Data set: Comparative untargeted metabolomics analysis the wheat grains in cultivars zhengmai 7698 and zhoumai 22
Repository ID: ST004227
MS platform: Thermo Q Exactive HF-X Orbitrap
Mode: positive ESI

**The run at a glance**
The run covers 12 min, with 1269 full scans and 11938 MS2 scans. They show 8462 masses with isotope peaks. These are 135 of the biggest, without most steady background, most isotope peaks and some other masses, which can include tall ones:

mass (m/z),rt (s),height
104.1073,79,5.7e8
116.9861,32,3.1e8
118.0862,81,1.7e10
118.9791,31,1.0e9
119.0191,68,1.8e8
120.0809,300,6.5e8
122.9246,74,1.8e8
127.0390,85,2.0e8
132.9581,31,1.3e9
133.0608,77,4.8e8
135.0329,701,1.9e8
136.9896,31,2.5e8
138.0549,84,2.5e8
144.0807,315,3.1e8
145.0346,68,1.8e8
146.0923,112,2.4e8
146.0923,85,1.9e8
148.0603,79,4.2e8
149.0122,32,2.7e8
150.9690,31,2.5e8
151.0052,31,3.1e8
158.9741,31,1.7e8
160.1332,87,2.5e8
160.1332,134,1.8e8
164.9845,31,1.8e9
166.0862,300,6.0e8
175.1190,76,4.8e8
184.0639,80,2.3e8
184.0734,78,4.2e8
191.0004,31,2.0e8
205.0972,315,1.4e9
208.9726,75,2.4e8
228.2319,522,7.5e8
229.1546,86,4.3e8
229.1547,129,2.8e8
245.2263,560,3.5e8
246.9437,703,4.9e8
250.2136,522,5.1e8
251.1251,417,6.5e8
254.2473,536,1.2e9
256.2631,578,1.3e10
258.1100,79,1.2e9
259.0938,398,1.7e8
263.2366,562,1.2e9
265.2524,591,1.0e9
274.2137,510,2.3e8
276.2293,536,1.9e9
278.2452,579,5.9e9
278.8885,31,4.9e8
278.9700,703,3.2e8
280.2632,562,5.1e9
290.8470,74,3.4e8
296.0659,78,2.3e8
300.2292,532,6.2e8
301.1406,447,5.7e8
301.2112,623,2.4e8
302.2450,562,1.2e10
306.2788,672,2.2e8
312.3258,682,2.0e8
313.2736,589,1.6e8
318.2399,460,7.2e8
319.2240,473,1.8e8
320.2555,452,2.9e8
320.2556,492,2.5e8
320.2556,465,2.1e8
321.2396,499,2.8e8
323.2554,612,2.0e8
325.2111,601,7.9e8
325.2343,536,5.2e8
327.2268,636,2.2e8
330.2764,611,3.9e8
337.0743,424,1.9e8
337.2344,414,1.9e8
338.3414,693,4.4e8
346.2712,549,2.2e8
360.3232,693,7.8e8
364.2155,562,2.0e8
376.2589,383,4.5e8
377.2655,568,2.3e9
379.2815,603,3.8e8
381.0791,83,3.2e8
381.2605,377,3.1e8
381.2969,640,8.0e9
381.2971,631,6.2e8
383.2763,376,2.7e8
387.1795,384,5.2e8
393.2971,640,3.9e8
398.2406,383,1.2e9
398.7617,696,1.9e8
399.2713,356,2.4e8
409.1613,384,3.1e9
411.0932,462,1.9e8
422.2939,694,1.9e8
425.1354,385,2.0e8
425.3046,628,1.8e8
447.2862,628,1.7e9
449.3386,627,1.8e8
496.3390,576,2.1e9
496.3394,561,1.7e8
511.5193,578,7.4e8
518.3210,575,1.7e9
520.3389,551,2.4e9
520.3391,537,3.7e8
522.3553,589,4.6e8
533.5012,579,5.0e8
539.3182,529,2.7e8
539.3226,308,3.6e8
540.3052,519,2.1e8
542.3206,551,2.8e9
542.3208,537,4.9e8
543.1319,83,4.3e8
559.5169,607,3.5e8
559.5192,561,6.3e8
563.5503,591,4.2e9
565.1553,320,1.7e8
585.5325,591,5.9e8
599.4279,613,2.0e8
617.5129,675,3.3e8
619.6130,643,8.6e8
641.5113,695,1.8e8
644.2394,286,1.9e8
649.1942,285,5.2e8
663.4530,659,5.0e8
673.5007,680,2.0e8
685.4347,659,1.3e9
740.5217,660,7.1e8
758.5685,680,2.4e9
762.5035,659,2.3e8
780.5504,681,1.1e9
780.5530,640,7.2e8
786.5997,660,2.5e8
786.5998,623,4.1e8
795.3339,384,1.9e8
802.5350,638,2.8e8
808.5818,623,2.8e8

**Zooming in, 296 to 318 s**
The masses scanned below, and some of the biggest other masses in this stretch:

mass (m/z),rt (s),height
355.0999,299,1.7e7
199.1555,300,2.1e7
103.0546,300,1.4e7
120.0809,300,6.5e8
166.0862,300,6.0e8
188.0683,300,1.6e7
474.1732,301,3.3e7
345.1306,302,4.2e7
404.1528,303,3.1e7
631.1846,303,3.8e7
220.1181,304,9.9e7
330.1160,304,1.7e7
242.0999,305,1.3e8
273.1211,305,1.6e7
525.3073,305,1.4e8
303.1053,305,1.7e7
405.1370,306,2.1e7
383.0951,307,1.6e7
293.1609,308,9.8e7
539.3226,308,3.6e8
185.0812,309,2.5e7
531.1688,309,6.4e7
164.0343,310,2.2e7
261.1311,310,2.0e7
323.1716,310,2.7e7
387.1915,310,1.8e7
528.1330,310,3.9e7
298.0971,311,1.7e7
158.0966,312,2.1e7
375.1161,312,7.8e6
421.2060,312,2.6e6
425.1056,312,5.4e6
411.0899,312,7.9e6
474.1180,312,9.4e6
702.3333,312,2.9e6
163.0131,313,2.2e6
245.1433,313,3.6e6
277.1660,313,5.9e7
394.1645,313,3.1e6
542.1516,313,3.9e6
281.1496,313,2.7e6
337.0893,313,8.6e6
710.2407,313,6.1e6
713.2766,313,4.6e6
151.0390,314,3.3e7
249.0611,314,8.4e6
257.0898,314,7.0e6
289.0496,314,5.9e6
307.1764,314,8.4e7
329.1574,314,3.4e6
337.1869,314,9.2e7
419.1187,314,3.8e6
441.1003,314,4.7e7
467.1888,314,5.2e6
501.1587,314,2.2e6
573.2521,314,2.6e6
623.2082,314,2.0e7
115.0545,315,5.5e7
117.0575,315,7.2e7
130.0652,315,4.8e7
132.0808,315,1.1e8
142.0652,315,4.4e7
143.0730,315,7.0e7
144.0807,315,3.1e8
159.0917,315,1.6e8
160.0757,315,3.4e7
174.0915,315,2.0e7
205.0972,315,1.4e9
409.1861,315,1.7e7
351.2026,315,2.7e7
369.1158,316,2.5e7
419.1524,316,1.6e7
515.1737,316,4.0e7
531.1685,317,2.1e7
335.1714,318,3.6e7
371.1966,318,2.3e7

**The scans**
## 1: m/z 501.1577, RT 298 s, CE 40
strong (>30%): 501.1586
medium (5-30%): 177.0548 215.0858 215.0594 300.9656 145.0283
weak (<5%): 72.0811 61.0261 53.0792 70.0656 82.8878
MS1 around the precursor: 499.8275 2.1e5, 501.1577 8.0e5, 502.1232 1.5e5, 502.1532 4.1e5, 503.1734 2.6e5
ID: Fragments with one fitting formula: 72.0811 C4H10N+, 70.0656 C4H8N+.

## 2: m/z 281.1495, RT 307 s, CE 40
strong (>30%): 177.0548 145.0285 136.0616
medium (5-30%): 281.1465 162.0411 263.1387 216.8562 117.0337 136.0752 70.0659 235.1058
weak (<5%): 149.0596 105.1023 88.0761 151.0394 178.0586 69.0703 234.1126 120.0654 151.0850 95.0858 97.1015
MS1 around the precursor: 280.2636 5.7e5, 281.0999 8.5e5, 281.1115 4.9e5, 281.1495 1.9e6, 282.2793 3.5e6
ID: Ion C14H21N2O4+, likely [M+H]+ of C14H20N2O4; structure open.
Ranked candidates for C14H20N2O4 [M+H]+:
COc1cc(C=CC(O)=NCCC(O)CN)ccc1O (7%)
COc1cc(C=CC(=O)NCC(O)CCN)ccc1O (4%)
other (89%)
Fragment ions:
m/z 70.0659 C4H8N+
m/z 88.0761 C4H10NO+
m/z 105.1023 C4H13N2O+
m/z 117.0337 C8H5O+
m/z 136.0616 C4H10NO4+
m/z 136.0752 C8H10NO+
m/z 145.0285 C9H5O2+
m/z 149.0596 C9H9O2+
m/z 151.0394 C8H7O3+
m/z 177.0548 C10H9O3+
m/z 263.1387 C14H19N2O3+

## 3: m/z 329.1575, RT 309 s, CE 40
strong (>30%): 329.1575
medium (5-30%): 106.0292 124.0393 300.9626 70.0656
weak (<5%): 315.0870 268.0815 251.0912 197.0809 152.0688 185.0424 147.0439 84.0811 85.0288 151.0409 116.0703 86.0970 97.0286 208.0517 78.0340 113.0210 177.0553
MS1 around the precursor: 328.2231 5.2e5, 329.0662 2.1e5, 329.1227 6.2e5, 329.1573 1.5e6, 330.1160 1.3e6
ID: Tentatively Feruloyl agmatine, COc1cc(C=CC(=O)NCCCCNC(=N)N)ccc1O (C15H22N4O3, [M+Na]+). Class: Cinnamic acids and derivatives. Another ion of the same compound would help confirm this.
Fragment ions:
m/z 70.0656 C4H8N+
m/z 78.0340 C5H4N+
m/z 84.0811 C5H10N+
m/z 85.0288 C4H5O2+
m/z 86.0970 C5H12N+
m/z 97.0286 C5H5O2+
m/z 106.0292 C6H4NO+
m/z 113.0210 C3H6NaO3+
m/z 116.0703 C5H10NO2+
m/z 124.0393 C6H6NO2+
m/z 147.0439 C9H7O2+
m/z 152.0688 C6H11NNaO2+
m/z 177.0553 C10H9O3+
m/z 197.0809 C9H10N4Na+
m/z 329.1575 C15H22N4NaO3+ (precursor)

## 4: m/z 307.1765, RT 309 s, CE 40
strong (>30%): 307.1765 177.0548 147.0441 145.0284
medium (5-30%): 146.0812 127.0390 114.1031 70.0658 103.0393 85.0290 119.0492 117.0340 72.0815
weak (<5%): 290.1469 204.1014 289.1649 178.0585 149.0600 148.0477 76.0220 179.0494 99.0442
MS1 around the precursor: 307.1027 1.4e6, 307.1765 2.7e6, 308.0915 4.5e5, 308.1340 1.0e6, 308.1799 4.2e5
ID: Comes out with scan 3, and the two masses fit one molecule, C15H22N4O3, as [M+Na]+ there and [M+H]+ here. Tentatively Feruloyl agmatine, COc1cc(C=CC(=O)NCCCCNC(=N)N)ccc1O (C15H22N4O3, [M+H]+). Class: Cinnamic acids and derivatives.
Ranked candidates for C15H22N4O3 [M+H]+:
Feruloyl agmatine, COc1cc(C=CC(=O)NCCCCNC(=N)N)ccc1O (56%)
other (44%)
Fragment ions:
m/z 70.0658 C4H8N+
m/z 72.0815 C4H10N+
m/z 85.0290 C4H5O2+
m/z 99.0442 C5H7O2+
m/z 103.0393 C4H7O3+
m/z 114.1031 C5H12N3+
m/z 117.0340 C8H5O+
m/z 119.0492 C8H7O+
m/z 127.0390 C6H7O3+
m/z 145.0284 C9H5O2+
m/z 146.0812 C6H12NO3+
m/z 147.0441 C9H7O2+
m/z 149.0600 C9H9O2+
m/z 177.0548 C10H9O3+
m/z 307.1765 C15H23N4O3+ (precursor)

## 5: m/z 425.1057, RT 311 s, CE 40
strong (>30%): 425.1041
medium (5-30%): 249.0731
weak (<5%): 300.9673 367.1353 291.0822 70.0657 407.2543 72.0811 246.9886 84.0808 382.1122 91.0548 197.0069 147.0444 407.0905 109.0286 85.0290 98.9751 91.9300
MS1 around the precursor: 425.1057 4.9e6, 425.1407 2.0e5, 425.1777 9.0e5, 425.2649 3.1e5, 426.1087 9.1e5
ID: Precursor loses C6H8O6 to 249.0731. Fragments with one fitting formula: 109.0286 C6H5O2+, 91.0548 C7H7+, 85.0290 C4H5O2+, 84.0808 C5H10N+, 72.0811 C4H10N+, 70.0657 C4H8N+.

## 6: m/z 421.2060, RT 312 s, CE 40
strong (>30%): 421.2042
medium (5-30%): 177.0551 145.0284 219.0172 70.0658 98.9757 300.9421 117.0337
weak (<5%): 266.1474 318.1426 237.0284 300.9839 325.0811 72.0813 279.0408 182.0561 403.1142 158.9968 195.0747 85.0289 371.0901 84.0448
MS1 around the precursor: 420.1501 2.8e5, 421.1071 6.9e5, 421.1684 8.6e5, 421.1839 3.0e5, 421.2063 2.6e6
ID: Fragments with one fitting formula: 85.0289 C4H5O2+, 84.0448 C4H6NO+, 72.0813 C4H10N+, 70.0658 C4H8N+.

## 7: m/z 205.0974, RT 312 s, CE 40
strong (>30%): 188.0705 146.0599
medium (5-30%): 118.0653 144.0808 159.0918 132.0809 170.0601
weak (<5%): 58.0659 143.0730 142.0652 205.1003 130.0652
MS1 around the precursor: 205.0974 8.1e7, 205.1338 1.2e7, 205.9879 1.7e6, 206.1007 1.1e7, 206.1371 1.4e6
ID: Tryptophan, C11H12N2O2, [M+H]+, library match (level 2). SMILES NC(Cc1c[nH]c2ccccc12)C(=O)O The isomer O=C(O)CNCc1c[nH]c2ccccc12 fits about as well. Belongs to Indoles and derivatives.
Fragment ions:
m/z 118.0653 C8H8N+
m/z 130.0652 C9H8N+
m/z 132.0809 C9H10N+
m/z 142.0652 C10H8N+
m/z 144.0808 C10H10N+
m/z 146.0599 C9H8NO+
m/z 159.0918 C10H11N2+
m/z 170.0601 C11H8NO+
m/z 188.0705 C11H10NO2+

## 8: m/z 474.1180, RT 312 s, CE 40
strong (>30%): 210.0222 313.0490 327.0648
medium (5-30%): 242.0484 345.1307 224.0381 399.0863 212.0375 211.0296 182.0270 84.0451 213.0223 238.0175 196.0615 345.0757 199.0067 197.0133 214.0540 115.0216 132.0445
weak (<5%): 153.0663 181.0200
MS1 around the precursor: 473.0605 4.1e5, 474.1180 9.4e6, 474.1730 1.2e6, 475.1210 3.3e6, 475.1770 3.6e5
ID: Ion C18H24N3O10S+, likely [M+H]+ of C18H23N3O10S; structure open.
Fragment ions:
m/z 84.0451 C4H6NO+
m/z 115.0216 C5H7OS+
m/z 132.0445 C8H6NO+
m/z 153.0663 C7H9N2O2+
m/z 182.0270 C8H8NO2S+
m/z 196.0615 C9H10NO4+
m/z 199.0067 C8H7O4S+
m/z 210.0222 C9H8NO3S+
m/z 212.0375 C9H10NO3S+
m/z 213.0223 C9H9O4S+
m/z 214.0540 C9H12NO3S+
m/z 224.0381 C10H10NO3S+
m/z 238.0175 C10H8NO4S+
m/z 242.0484 C10H12NO4S+
m/z 313.0490 C12H13N2O6S+
m/z 327.0648 C13H15N2O6S+
m/z 345.0757 C13H17N2O7S+
m/z 345.1307 C14H21N2O8+
m/z 399.0863 C16H19N2O8S+

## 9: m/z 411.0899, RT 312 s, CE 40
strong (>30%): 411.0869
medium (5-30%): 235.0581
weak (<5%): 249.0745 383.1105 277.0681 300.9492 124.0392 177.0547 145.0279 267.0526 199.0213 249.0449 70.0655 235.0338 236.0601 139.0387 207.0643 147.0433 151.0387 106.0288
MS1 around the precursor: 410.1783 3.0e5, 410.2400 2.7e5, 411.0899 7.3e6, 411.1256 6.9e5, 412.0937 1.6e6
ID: Precursor loses C6H8O6 to 235.0581. Fragments with one fitting formula: 70.0655 C4H8N+.

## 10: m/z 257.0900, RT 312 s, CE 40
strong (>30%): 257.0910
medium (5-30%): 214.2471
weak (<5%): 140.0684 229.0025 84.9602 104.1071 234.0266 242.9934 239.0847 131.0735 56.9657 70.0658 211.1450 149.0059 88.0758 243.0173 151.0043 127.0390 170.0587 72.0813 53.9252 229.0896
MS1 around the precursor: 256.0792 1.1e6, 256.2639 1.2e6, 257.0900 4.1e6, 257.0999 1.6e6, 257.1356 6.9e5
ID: The ion is C12H14N2NaO3+. Another ion of the same compound would help confirm this.

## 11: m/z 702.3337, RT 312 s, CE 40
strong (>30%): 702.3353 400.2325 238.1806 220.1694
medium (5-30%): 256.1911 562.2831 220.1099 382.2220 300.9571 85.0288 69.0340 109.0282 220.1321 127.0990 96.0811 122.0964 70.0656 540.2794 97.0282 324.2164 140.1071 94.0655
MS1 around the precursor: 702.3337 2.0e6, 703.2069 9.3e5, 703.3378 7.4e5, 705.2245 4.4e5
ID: Candidate ion formulas, none certain: C33H52NO15+ 0.74. Under C33H52NO15+: assigned ions: 400.2325 C20H34NO7+, 382.2220 C20H32NO6+, 324.2164 C18H30NO4+, 256.1911 C14H26NO3+, 238.1806 C14H24NO2+, 220.1694 C14H22NO+, 109.0282 C6H5O2+, 97.0282 C5H5O2+, 85.0288 C4H5O2+, 69.0340 C4H5O+.

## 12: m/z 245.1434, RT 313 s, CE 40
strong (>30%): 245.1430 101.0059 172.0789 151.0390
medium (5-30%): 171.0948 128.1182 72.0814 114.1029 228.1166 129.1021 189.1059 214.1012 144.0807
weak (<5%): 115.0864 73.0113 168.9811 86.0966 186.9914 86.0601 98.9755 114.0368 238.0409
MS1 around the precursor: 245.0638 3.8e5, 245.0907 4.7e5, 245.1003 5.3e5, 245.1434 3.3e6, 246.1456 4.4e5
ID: Precursor loses NH3 to 228.1166. Fragments with one fitting formula: 128.1182 C6H14N3+, 115.0864 C5H11N2O+, 114.1029 C5H12N3+, 72.0814 C4H10N+.

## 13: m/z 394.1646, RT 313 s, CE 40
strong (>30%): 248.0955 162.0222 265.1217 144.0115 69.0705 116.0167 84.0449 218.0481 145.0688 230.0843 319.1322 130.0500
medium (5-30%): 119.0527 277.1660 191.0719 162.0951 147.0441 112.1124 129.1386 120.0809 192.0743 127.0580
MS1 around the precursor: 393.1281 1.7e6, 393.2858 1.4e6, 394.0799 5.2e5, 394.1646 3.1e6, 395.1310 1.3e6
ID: [M+H]+ of C15H27N3O7S; a weak lead is NC(CCC(=O)NC(CSCCCCCO)C(=O)NCC(=O)O)C(=O)O or something close to it. Class: Carboxylic acids and derivatives.
Ranked candidates for C15H27N3O7S [M+H]+:
NC(CCC(=O)NC(CSCCCCCO)C(=O)NCC(=O)O)C(=O)O (11%)
CCCC(O)CSCC(NC(=O)CCC(N)C(=O)O)C(=O)NCC(=O)O (6%)
other (83%)
Fragment ions:
m/z 69.0705 C5H9+
m/z 84.0449 C4H6NO+
m/z 112.1124 C7H14N+
m/z 116.0167 C4H6NOS+
m/z 119.0527 C5H11OS+
m/z 120.0809 C8H10N+
m/z 127.0580 C7H11S+
m/z 129.1386 C7H17N2+
m/z 130.0500 C5H8NO3+
m/z 144.0115 C5H6NO2S+
m/z 145.0688 C7H13OS+
m/z 147.0441 C9H7O2+
m/z 162.0222 C5H8NO3S+
m/z 162.0951 C7H16NOS+
m/z 218.0481 C8H12NO4S+
m/z 230.0843 C10H16NO3S+
m/z 248.0955 C10H18NO4S+
m/z 265.1217 C10H21N2O4S+
m/z 277.1660 C13H25O6+
m/z 319.1322 C13H23N2O5S+

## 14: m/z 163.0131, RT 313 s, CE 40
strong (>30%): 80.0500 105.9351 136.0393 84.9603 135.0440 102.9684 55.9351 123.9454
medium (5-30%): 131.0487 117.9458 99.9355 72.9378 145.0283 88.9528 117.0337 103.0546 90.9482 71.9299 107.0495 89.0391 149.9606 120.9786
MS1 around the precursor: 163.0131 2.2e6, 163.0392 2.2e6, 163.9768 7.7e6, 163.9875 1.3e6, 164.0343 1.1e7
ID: No confident match or formula. The spectrum may be mixed.

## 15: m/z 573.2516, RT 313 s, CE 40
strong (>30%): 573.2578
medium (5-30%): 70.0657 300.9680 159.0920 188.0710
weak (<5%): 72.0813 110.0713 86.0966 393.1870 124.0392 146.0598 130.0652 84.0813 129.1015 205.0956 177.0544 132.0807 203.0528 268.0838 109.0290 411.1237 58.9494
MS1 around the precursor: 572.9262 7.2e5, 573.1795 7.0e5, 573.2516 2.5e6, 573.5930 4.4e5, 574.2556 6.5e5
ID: Fragments with one fitting formula: 159.0920 C10H11N2+, 132.0807 C9H10N+, 130.0652 C9H8N+, 110.0713 C5H8N3+, 109.0290 C6H5O2+, 86.0966 C5H12N+, 84.0813 C5H10N+, 72.0813 C4H10N+, 70.0657 C4H8N+.

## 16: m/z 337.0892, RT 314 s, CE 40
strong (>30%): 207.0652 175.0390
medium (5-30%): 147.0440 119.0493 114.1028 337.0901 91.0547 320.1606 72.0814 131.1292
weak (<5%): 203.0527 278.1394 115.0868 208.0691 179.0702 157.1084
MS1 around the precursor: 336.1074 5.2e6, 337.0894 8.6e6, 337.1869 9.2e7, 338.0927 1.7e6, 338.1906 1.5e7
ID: Tentative composition C14H18NaO8+. The spectrum may be mixed.
Fragment ions:
m/z 91.0547 C7H7+
m/z 119.0493 C8H7O+
m/z 147.0440 C9H7O2+
m/z 175.0390 C10H7O3+
m/z 207.0652 C11H11O4+
m/z 337.0901 C14H18NaO8+ (precursor)

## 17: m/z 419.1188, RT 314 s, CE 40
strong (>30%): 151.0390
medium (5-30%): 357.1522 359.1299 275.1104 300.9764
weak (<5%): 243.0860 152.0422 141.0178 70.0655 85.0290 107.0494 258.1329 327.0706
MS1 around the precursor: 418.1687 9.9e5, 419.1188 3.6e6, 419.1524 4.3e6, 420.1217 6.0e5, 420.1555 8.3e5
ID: Ion C17H23O12+, likely [M+H]+ of C17H22O12; structure open. The spectrum may be mixed.
Fragment ions:
m/z 151.0390 C8H7O3+
m/z 243.0860 C11H15O6+

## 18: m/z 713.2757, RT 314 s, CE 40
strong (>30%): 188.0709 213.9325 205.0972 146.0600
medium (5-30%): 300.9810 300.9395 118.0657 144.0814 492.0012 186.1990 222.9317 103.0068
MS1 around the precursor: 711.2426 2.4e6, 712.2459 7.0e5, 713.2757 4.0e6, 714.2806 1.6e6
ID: Fragments with one fitting formula: 144.0814 C10H10N+, 118.0657 C8H8N+.

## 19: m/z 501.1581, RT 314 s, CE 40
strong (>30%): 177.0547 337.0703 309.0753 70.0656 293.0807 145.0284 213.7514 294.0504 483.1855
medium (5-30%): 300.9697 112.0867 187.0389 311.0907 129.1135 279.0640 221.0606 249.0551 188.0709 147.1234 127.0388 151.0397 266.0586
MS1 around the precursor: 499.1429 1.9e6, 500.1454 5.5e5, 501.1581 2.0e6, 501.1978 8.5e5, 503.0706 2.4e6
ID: Precursor loses C12H20O10 to 177.0547. Fragments with one fitting formula: 129.1135 C5H13N4+, 112.0867 C5H10N3+, 70.0656 C4H8N+.

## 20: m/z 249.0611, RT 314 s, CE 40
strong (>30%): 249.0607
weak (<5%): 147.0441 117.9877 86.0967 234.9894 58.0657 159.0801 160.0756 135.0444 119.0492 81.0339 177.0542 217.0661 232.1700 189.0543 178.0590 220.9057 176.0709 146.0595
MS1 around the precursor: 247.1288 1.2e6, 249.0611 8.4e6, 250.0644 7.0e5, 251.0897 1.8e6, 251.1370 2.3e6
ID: Appears at about the same time as scan 7, and the two masses fit one molecule, C11H12N2O2, as [M+H]+ there and [M+2Na-H]+ here. Going by this scan only: Fragments with one fitting formula: 81.0339 C5H5O+, 58.0657 C3H8N+.

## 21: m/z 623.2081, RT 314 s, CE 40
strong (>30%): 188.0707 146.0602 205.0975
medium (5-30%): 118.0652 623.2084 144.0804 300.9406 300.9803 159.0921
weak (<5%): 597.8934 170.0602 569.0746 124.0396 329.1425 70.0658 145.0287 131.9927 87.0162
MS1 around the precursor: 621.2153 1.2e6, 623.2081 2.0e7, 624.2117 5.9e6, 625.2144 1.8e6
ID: Candidate ion formulas, none certain: C28H35N2O14+ 0.60. Under C28H35N2O14+: fragments: 300.9803 C5H5N2O13+, 205.0975 C11H13N2O2+, 188.0707 C11H10NO2+, 170.0602 C11H8NO+, 159.0921 C10H11N2+, 146.0602 C9H8NO+, 144.0804 C10H10N+, 124.0396 C6H6NO2+, 118.0652 C8H8N+.

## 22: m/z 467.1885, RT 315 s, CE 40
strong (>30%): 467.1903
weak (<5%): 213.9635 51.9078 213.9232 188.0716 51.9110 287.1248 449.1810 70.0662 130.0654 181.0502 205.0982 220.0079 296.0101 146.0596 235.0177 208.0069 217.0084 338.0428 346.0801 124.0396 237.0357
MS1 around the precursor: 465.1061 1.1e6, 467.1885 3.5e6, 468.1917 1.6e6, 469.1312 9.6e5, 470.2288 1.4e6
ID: Precursor loses H2O to 449.1810, C6H12O6 to 287.1248. Fragments with one fitting formula: 130.0654 C9H8N+, 70.0662 C4H8N+.

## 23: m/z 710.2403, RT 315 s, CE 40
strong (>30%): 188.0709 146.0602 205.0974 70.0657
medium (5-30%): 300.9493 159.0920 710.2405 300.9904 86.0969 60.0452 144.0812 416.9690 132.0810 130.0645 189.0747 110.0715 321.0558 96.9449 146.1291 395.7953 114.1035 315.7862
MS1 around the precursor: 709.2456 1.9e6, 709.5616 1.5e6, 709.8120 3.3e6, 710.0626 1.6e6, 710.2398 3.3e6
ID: Fragments with one fitting formula: 159.0920 C10H11N2+, 146.1291 C6H16N3O+, 144.0812 C10H10N+, 132.0810 C9H10N+, 110.0715 C5H8N3+, 86.0969 C5H12N+, 70.0657 C4H8N+, 60.0452 C2H6NO+. The spectrum may be mixed.

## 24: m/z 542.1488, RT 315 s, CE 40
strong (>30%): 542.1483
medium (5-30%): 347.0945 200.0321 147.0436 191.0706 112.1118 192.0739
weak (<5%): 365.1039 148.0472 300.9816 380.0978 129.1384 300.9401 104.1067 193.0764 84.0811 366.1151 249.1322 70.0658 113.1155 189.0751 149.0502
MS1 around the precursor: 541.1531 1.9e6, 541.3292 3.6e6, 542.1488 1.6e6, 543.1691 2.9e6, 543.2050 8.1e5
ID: Precursor loses C6H10O5 to 380.0978. Fragments with one fitting formula: 129.1384 C7H17N2+, 112.1118 C7H14N+, 104.1067 C5H14NO+, 84.0811 C5H10N+, 70.0658 C4H8N+.

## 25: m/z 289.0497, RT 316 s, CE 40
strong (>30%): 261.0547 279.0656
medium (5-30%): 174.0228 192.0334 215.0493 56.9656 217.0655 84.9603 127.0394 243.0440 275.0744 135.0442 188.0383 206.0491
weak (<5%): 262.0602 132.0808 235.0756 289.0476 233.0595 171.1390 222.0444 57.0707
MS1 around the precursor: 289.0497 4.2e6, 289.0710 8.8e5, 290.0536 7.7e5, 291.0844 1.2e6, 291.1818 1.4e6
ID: Precursor loses CO to 261.0547, C2H2O3 to 215.0493. Fragments with one fitting formula: 127.0394 C6H7O3+.

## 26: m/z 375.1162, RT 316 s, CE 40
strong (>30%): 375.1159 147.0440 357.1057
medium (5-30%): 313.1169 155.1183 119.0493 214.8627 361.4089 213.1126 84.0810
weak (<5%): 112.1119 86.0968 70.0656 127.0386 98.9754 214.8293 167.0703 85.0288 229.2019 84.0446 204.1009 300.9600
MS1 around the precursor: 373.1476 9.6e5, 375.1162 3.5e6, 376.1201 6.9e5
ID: Tentative composition C16H20N2NaO7+.
Fragment ions:
m/z 70.0656 C4H8N+
m/z 84.0446 C4H6NO+
m/z 84.0810 C5H10N+
m/z 85.0288 C4H5O2+
m/z 86.0968 C5H12N+
m/z 112.1119 C7H14N+
m/z 119.0493 C8H7O+
m/z 127.0386 C6H7O3+
m/z 147.0440 C9H7O2+
m/z 155.1183 C8H15N2O+
m/z 167.0703 C9H11O3+
m/z 204.1009 C10H15NNaO2+
m/z 213.1126 C11H17O4+
m/z 313.1169 C15H18N2NaO4+
m/z 357.1057 C16H18N2NaO6+
m/z 375.1159 C16H20N2NaO7+ (precursor)

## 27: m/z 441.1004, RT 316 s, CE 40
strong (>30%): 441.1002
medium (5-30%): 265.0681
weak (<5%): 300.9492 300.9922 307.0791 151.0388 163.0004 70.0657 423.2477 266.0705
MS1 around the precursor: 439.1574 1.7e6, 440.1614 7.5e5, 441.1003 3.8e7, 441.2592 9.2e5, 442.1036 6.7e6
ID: Comes out with scan 17, and the two masses fit one molecule, C17H22O12, as [M+H]+ there and [M+Na]+ here. The ion is then C17H22NaO12+.
Fragment ions:
m/z 151.0388 C8H7O3+
m/z 163.0004 C6H4NaO4+
m/z 265.0681 C11H14NaO6+
m/z 307.0791 C13H16NaO7+
m/z 441.1002 C17H22NaO12+ (precursor)

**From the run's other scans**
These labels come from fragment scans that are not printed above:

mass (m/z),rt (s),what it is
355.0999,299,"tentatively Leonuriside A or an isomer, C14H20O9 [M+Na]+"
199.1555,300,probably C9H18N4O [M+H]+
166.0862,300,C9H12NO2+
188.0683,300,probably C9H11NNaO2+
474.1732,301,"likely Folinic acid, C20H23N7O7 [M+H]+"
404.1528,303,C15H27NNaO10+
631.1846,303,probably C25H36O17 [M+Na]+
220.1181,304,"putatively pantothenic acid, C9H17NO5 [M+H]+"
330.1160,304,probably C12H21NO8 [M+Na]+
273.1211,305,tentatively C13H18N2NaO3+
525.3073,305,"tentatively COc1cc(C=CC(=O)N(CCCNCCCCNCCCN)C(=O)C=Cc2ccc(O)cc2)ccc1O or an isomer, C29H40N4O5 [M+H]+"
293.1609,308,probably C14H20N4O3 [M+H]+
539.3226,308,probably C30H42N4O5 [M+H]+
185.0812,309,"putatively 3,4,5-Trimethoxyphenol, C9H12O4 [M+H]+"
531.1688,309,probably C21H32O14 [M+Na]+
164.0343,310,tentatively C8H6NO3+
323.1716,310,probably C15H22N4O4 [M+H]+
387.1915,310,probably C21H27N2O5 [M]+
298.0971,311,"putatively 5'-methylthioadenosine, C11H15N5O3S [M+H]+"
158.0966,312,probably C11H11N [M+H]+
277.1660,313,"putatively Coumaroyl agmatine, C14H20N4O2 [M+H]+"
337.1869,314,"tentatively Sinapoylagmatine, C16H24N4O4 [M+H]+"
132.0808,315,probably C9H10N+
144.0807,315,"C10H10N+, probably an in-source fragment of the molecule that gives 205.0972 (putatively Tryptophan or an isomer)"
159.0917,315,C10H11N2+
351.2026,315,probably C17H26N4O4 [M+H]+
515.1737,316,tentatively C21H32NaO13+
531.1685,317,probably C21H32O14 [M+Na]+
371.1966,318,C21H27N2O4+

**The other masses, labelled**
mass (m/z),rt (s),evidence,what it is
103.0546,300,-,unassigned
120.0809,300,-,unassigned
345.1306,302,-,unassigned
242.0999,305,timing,probably [M+Na]+ of the molecule that gives 220.1181 (putatively pantothenic acid)
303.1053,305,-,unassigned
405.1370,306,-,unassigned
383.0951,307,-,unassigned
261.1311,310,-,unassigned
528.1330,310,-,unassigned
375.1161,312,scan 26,tentatively C16H20N2NaO7+
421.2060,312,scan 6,unassigned
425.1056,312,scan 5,unassigned
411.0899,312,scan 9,unassigned
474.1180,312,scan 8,probably C18H23N3O10S [M+H]+
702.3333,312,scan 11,unassigned
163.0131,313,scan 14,unassigned
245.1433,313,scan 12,unassigned
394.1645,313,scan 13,"tentatively NC(CCC(=O)NC(CSCCCCCO)C(=O)NCC(=O)O)C(=O)O or an isomer, C15H27N3O7S [M+H]+"
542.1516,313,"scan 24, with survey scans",probably an isotope peak of 541.1531
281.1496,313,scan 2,probably C14H20N2O4 [M+H]+
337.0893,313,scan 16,tentatively C14H18NaO8+ (the spectrum may be mixed)
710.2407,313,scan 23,unassigned
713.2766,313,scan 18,unassigned
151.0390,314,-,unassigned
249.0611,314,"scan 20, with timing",probably [M+2Na-H]+ of the molecule that gives 205.0972 (putatively Tryptophan or an isomer)
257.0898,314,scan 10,probably C12H14N2NaO3+
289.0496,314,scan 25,unassigned
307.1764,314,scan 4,"tentatively Feruloyl agmatine, C15H22N4O3 [M+H]+"
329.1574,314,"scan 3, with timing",probably [M+Na]+ of the molecule that gives 307.1764 (tentatively Feruloyl agmatine)
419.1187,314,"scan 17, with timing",probably [M+H]+ of the molecule that gives 441.1003 (C17H22O12)
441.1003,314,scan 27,probably C17H22O12 [M+Na]+
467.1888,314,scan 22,unassigned
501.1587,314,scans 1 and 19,unassigned
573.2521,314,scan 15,unassigned
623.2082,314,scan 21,unassigned
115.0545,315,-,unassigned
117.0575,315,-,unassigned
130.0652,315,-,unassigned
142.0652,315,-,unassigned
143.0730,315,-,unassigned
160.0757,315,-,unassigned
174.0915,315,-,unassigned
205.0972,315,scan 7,"putatively Tryptophan or an isomer, C11H12N2O2 [M+H]+"
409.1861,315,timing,probably [2M+H]+ of the molecule that gives 205.0972 (putatively Tryptophan or an isomer)
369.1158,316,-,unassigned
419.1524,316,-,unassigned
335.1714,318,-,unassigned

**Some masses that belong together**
- At 304 s, 2 masses probably come from one molecule, putatively pantothenic acid (C9H17NO5): 220.1181 [M+H]+ and 242.0999 [M+Na]+.
- At 314 s, 2 masses probably come from one molecule, tentatively Feruloyl agmatine (C15H22N4O3): 307.1764 [M+H]+ and 329.1574 [M+Na]+.
- At 314 s, 2 masses probably come from one molecule, C17H22O12: 441.1003 [M+Na]+ and 419.1187 [M+H]+.
- At 315 s, 4 masses probably come from one molecule, putatively Tryptophan or an isomer (C11H12N2O2): 205.0972 [M+H]+, 249.0611 [M+2Na-H]+, 409.1861 [2M+H]+ and 144.0807 fragment.